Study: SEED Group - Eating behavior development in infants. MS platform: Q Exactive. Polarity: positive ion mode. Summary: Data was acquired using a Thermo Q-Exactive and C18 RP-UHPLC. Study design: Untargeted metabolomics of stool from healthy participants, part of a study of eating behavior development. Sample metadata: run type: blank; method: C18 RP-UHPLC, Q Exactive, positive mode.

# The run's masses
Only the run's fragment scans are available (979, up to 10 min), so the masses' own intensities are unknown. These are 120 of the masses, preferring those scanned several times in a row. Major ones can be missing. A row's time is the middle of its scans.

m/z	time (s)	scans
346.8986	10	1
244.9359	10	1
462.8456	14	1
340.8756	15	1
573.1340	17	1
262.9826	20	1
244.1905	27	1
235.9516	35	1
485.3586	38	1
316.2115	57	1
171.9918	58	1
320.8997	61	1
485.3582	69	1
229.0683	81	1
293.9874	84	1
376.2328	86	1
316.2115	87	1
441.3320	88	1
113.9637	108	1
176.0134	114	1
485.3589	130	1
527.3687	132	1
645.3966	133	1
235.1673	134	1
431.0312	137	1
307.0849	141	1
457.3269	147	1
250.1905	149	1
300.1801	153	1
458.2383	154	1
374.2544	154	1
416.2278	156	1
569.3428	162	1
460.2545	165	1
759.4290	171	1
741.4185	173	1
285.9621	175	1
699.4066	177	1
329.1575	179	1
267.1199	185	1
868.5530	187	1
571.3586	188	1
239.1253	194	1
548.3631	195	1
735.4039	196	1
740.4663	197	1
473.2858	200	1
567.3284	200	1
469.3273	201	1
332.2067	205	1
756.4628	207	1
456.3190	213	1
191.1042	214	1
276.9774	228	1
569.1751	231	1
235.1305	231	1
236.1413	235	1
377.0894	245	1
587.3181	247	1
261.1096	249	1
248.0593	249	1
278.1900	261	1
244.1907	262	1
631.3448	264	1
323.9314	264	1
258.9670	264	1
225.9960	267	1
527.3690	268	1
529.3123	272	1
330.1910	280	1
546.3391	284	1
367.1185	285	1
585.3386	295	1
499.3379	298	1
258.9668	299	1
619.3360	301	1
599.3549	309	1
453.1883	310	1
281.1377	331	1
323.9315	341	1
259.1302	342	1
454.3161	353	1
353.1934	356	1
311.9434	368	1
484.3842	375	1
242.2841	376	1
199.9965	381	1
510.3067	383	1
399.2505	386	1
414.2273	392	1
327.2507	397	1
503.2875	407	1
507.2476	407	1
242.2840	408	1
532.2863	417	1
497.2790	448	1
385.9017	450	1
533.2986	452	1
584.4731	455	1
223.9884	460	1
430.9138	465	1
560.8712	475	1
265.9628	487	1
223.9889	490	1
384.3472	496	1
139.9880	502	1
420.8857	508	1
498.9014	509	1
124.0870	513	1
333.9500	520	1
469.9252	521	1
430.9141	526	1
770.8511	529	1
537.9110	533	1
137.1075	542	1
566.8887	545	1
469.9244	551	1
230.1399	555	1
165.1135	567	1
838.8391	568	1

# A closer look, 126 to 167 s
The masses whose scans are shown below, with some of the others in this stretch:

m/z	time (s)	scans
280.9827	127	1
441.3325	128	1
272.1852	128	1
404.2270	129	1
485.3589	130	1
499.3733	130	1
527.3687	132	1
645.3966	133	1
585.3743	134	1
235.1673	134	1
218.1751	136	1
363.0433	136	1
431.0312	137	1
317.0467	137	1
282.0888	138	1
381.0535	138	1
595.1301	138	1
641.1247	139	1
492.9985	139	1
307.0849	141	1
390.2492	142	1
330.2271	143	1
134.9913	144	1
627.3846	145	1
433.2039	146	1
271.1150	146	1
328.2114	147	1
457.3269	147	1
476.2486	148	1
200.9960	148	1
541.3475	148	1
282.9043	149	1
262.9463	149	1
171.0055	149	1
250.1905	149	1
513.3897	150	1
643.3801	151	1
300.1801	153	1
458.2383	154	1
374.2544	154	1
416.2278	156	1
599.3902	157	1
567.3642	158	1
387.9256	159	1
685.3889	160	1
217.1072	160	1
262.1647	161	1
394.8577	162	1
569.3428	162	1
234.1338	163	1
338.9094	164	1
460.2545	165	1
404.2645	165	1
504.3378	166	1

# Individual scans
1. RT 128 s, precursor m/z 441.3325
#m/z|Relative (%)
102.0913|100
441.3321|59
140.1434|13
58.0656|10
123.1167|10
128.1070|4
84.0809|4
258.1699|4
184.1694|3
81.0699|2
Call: Ion C24H45N2O5+, likely [M+H]+ of C24H44N2O5; structure open. Estimated probability 0.90.
Structure candidates for C24H44N2O5 [M+H]+, most likely first:
- 0.16 CC1(C)CC(OC(=O)CCC(=O)OC2CC(C)(C)N(CCO)C(C)(C)C2)CC(C)(C)N1 (in silico)
- 0.84 something else
Fragment ions:
- 58.0656 = C3H8N+
- 84.0809 = C5H10N+
- 102.0913 = C5H12NO+
- 123.1167 = C9H15+
- 128.1070 = C7H14NO+
- 140.1434 = C9H18N+
- 441.3321 = C24H45N2O5+ (precursor)

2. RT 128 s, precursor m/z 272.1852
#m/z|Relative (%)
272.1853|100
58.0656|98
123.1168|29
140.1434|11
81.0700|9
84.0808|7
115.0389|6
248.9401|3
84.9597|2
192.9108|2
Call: Ion C14H26NO4+, likely [M+H]+ of C14H25NO4; structure open. Estimated probability 0.97.
Structure candidates for C14H25NO4 [M+H]+, most likely first:
- 0.25 COC(=O)CCC(=O)OC1CC(C)(C)NC(C)(C)C1
- 0.23 CC1(C)CC(OC(=O)CCCC(=O)O)CC(C)(C)N1
- 0.04 CC(CC(=O)OC1CC(C)(C)NC(C)(C)C1)C(=O)O
- 0.48 something else
Fragment ions:
- 58.0656 = C3H8N+
- 81.0700 = C6H9+
- 84.0808 = C5H10N+
- 115.0389 = C5H7O3+
- 123.1168 = C9H15+
- 140.1434 = C9H18N+
- 272.1853 = C14H26NO4+ (precursor)

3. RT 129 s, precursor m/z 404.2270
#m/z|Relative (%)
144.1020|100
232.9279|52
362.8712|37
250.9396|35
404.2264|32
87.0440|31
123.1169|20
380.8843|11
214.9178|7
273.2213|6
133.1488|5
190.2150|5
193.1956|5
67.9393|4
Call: Small ions: 144.1020 C7H14NO2+, 123.1169 C9H15+, 87.0440 C4H7O2+. No formula scored well. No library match.

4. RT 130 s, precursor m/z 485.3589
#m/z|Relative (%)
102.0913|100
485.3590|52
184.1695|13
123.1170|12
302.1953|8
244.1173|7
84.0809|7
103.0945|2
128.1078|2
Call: [M+H]+ of C26H48N2O6, probably CC1(C)CC(OC(=O)CCC(=O)OC2CC(C)(C)N(CCO)C(C)(C)C2)CC(C)(C)N1CCO. Estimated probability 0.72.
Structure candidates for C26H48N2O6 [M+H]+, most likely first:
- 0.72 CC1(C)CC(OC(=O)CCC(=O)OC2CC(C)(C)N(CCO)C(C)(C)C2)CC(C)(C)N1CCO
- 0.04 CCON1C(C)(C)CC(OC(=O)CCC(=O)OC2CC(C)(C)N(OCC)C(C)(C)C2)CC1(C)C
- 0.24 something else
Fragment ions:
- 84.0809 = C5H10N+ tetrahydropyridinium (piperidine type)
- 102.0913 = C5H12NO+
- 123.1170 = C9H15+
- 184.1695 = C11H22NO+ from *C1CC(C)(C)N(CCO)C(C)(C)C1
- 244.1173 = C11H18NO5+
- 302.1953 = C15H28NO5+ from *OC(=O)CCC(=O)OC1CC(C)(C)N(CCO)C(C)(C)C1
- 485.3590 = C26H49N2O6+ (precursor)

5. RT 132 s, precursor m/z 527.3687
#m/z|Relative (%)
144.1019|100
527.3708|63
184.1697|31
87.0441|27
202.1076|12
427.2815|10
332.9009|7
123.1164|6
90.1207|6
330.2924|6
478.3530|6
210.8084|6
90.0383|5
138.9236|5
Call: Tentative composition C28H51N2O7+. Estimated probability 0.61.
Fragment ions:
- 87.0441 = C4H7O2+
- 123.1164 = C9H15+
- 144.1019 = C7H14NO2+
- 184.1697 = C11H22NO+
- 202.1076 = C9H16NO4+
- 427.2815 = C22H39N2O6+
- 527.3708 = C28H51N2O7+ (precursor)

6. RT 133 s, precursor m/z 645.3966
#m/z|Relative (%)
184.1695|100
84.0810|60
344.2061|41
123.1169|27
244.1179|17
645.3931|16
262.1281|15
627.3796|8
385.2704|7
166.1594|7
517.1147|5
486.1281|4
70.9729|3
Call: Small ions: 166.1594 C11H20N+, 123.1169 C9H15+, 84.0810 C5H10N+. Possible markers: 84.0810 (lysine or pipecolate immonium). No formula scored well. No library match.

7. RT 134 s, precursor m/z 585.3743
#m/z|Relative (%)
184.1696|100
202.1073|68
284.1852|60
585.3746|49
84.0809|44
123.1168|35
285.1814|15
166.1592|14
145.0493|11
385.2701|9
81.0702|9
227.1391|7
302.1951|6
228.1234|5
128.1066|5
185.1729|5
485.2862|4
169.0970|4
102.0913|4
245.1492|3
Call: Small ions: 166.1592 C11H20N+, 123.1168 C9H15+, 84.0809 C5H10N+, 81.0702 C6H9+. Possible markers: 84.0809 (lysine or pipecolate immonium). Tentative formulas, best first: C30H53N2O9+, score 0.27. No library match.

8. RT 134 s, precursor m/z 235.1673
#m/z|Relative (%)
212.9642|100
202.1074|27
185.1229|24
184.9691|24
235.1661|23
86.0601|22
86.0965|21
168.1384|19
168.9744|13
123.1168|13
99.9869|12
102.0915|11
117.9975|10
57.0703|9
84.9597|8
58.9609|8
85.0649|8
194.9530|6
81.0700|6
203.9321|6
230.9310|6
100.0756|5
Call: Small ions: 168.1384 C10H18NO+, 123.1168 C9H15+, 102.0915 C5H12NO+, 86.0965 C5H12N+, 86.0601 C4H8NO+, 85.0649 C5H9O+, 81.0700 C6H9+, 57.0703 C4H9+. Possible markers: 86.0965 (leucine or isoleucine immonium). No formula scored well. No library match.

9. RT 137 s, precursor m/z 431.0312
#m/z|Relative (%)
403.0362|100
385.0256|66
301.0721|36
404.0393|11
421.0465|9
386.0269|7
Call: Neutral losses: CO to 403.0362, CH2O2 to 385.0256. Tentative formulas, best first: C14H15N4O8S2+, score 0.14. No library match.

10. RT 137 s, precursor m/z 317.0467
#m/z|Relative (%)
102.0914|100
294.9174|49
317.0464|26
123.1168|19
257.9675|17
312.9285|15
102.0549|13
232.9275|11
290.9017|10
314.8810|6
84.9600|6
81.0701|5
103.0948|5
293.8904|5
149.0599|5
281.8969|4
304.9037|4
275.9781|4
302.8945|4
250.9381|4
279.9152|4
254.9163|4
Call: Small ions: 102.0914 C5H12NO+, 102.0549 C4H8NO2+, 81.0701 C6H9+. No formula scored well. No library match.

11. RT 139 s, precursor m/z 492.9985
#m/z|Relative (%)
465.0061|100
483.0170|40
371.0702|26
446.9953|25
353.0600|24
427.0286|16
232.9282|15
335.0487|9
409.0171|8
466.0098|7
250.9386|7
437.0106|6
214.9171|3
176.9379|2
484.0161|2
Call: Neutral losses: CO to 465.0061, CH2O2 to 446.9953. No formula scored well. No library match.

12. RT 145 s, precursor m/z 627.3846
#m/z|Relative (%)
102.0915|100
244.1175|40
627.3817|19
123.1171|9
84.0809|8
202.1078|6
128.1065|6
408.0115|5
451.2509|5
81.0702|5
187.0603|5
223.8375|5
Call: Small ions: 123.1171 C9H15+, 102.0915 C5H12NO+, 84.0809 C5H10N+, 81.0702 C6H9+. Tentative formulas, best first: C32H55N2O10+, score 0.37. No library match.

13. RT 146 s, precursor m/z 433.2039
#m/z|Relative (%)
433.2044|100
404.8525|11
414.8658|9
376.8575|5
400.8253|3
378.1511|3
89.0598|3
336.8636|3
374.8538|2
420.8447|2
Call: Tentative composition C18H34NaO10+. Another ion of the same compound would help confirm this.

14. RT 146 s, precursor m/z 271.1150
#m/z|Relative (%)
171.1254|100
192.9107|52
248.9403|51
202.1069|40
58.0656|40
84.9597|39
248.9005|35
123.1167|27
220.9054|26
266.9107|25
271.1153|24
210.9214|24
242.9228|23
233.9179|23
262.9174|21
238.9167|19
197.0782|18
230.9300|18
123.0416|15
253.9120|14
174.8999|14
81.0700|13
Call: Likely inorganic or metal-containing ion. This scan alone may not settle the call. Estimated probability 0.78.

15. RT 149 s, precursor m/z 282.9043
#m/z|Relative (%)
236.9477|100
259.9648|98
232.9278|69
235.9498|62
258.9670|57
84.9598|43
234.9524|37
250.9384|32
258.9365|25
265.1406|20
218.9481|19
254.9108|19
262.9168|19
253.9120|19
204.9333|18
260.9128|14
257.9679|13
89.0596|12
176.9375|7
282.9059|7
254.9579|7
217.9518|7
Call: Likely inorganic or metal-containing ion. Estimated probability 0.80.

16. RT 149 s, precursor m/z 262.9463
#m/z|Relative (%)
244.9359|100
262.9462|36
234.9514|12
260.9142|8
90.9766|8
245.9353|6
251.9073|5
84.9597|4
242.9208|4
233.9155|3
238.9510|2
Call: Likely inorganic or metal-containing ion. Estimated probability 0.80.

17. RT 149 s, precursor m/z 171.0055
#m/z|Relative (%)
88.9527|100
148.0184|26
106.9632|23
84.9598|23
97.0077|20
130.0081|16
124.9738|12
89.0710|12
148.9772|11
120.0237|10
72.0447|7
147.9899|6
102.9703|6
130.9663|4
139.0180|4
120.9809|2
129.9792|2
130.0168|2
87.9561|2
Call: No formula scored well. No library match.

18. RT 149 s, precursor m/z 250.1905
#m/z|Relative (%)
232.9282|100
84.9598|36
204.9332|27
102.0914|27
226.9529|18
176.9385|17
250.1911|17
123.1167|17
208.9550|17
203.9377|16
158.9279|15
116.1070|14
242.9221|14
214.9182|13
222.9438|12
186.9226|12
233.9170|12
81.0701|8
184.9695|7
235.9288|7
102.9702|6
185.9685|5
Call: Tentative composition C14H24N3O+. This scan alone may not settle the call. Much of the strong signal is not assigned to this ion.

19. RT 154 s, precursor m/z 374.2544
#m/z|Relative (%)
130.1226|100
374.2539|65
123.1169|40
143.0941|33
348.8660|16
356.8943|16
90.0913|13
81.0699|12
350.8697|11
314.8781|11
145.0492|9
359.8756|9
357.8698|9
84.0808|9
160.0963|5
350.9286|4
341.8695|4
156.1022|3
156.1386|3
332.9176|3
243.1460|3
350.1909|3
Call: Tentative composition C19H36NO6+. Estimated probability 0.53.
Fragment ions:
- 81.0699 = C6H9+
- 84.0808 = C5H10N+
- 90.0913 = C4H12NO+
- 123.1169 = C9H15+
- 130.1226 = C7H16NO+
- 145.0492 = C6H9O4+
- 160.0963 = C7H14NO3+
- 374.2539 = C19H36NO6+ (precursor)

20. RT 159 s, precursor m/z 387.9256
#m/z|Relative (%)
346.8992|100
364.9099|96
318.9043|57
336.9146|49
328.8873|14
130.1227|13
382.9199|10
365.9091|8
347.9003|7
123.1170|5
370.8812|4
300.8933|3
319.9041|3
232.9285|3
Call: Likely inorganic or metal-containing ion. Estimated probability 0.80.

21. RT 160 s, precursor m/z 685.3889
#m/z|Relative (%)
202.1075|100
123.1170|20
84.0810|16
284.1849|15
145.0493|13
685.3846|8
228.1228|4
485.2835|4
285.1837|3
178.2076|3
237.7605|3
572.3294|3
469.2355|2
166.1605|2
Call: Tentative composition C34H57N2O12+. Estimated probability 0.67.
Structure candidates for C34H56N2O12 [M+H]+, most likely first:
- 0.19 CC1(C)CC(OC(=O)CCC(=O)OC2CC(C)(C)N(CCOC(=O)CCC(=O)O)C(C)(C)C2)CC(C)(C)N1CCOC(=O)CCC(=O)O (in silico)
- 0.81 something else
Fragment ions:
- 84.0810 = C5H10N+
- 123.1170 = C9H15+
- 145.0493 = C6H9O4+
- 202.1075 = C9H16NO4+
- 228.1228 = C11H18NO4+
- 284.1849 = C15H26NO4+
- 685.3846 = C34H57N2O12+ (precursor)

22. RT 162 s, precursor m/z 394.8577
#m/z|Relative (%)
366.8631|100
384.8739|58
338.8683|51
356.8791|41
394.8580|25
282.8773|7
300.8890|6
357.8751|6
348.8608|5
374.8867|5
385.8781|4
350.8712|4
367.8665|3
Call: Likely inorganic or metal-containing ion. Estimated probability 0.80.

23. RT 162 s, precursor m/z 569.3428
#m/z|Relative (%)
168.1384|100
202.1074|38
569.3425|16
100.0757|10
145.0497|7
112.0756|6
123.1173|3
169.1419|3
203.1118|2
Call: Tentative formulas, best first: C29H49N2O9+, score 0.53. Under C29H49N2O9+: assigned product ions: 202.1074 C9H16NO4+, 168.1384 C10H18NO+, 145.0497 C6H9O4+, 112.0756 C6H10NO+, 100.0757 C5H10NO+. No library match.

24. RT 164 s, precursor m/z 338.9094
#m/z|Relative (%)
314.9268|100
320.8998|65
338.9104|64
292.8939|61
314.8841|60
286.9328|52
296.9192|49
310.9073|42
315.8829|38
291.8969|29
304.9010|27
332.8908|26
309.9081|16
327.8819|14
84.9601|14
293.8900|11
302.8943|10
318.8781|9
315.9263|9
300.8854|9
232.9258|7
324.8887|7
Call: Likely inorganic or metal-containing ion. Estimated probability 0.80.

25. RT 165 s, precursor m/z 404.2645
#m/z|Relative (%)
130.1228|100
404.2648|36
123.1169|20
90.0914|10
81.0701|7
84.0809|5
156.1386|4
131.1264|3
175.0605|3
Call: Tentative composition C20H38NO7+. Estimated probability 0.61.
Fragment ions:
- 81.0701 = C6H9+
- 84.0809 = C5H10N+
- 90.0914 = C4H12NO+
- 123.1169 = C9H15+
- 130.1228 = C7H16NO+
- 156.1386 = C9H18NO+
- 404.2648 = C20H38NO7+ (precursor)

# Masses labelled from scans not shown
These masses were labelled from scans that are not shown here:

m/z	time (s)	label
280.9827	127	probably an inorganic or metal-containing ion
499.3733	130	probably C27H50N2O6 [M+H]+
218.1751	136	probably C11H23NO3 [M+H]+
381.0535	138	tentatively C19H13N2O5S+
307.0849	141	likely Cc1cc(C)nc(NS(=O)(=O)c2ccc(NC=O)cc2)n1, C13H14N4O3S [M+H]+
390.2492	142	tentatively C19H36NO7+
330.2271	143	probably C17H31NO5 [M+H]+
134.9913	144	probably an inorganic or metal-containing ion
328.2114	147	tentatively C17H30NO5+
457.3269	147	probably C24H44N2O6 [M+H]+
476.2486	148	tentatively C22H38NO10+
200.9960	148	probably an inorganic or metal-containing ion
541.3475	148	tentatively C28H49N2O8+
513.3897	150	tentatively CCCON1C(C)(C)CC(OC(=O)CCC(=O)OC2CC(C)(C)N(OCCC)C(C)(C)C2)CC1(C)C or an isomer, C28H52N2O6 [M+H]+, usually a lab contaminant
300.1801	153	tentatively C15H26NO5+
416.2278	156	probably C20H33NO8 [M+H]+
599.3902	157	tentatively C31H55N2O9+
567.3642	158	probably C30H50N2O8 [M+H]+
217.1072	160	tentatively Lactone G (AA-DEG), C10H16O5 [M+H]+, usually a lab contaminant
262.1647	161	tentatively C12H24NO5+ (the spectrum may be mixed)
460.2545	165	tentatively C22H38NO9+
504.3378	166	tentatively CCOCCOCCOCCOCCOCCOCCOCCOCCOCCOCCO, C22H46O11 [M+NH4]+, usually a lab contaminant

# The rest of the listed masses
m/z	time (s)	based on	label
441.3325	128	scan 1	probably C24H44N2O5 [M+H]+
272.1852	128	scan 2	probably C14H25NO4 [M+H]+
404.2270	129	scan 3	unassigned
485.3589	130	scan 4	likely CC1(C)CC(OC(=O)CCC(=O)OC2CC(C)(C)N(CCO)C(C)(C)C2)CC(C)(C)N1CCO, C26H48N2O6 [M+H]+, usually a lab contaminant
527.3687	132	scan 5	tentatively C28H51N2O7+
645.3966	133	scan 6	unassigned
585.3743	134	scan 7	unassigned
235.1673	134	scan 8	unassigned
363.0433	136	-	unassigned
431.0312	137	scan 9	unassigned
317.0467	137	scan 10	unassigned
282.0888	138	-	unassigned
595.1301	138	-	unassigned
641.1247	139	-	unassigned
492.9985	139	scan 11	unassigned
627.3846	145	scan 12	unassigned
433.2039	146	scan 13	tentatively C18H34NaO10+
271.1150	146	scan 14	probably an inorganic or metal-containing ion
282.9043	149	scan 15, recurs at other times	probably an inorganic or metal-containing ion (perhaps background, or a peak's tail)
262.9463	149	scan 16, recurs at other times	probably an inorganic or metal-containing ion (perhaps background, or a peak's tail)
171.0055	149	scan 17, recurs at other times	unassigned (perhaps background, or a peak's tail)
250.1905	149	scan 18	tentatively C14H24N3O+ (the spectrum may be mixed)
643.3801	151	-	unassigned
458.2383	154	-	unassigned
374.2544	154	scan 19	tentatively C19H36NO6+
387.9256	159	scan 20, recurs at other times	probably an inorganic or metal-containing ion (perhaps background, or a peak's tail)
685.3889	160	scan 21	tentatively C34H57N2O12+
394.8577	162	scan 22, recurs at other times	probably an inorganic or metal-containing ion (perhaps background, or a peak's tail)
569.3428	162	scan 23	unassigned
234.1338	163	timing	probably [M+NH4]+ of the molecule that gives 217.1072 (tentatively Lactone G (AA-DEG)), usually a lab contaminant
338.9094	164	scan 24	probably an inorganic or metal-containing ion
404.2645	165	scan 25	tentatively C20H38NO7+

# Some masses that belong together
- At 160 s, 2 masses probably come from one molecule, tentatively Lactone G (AA-DEG) (C10H16O5), usually a lab contaminant: 217.1072 [M+H]+ and 234.1338 [M+NH4]+.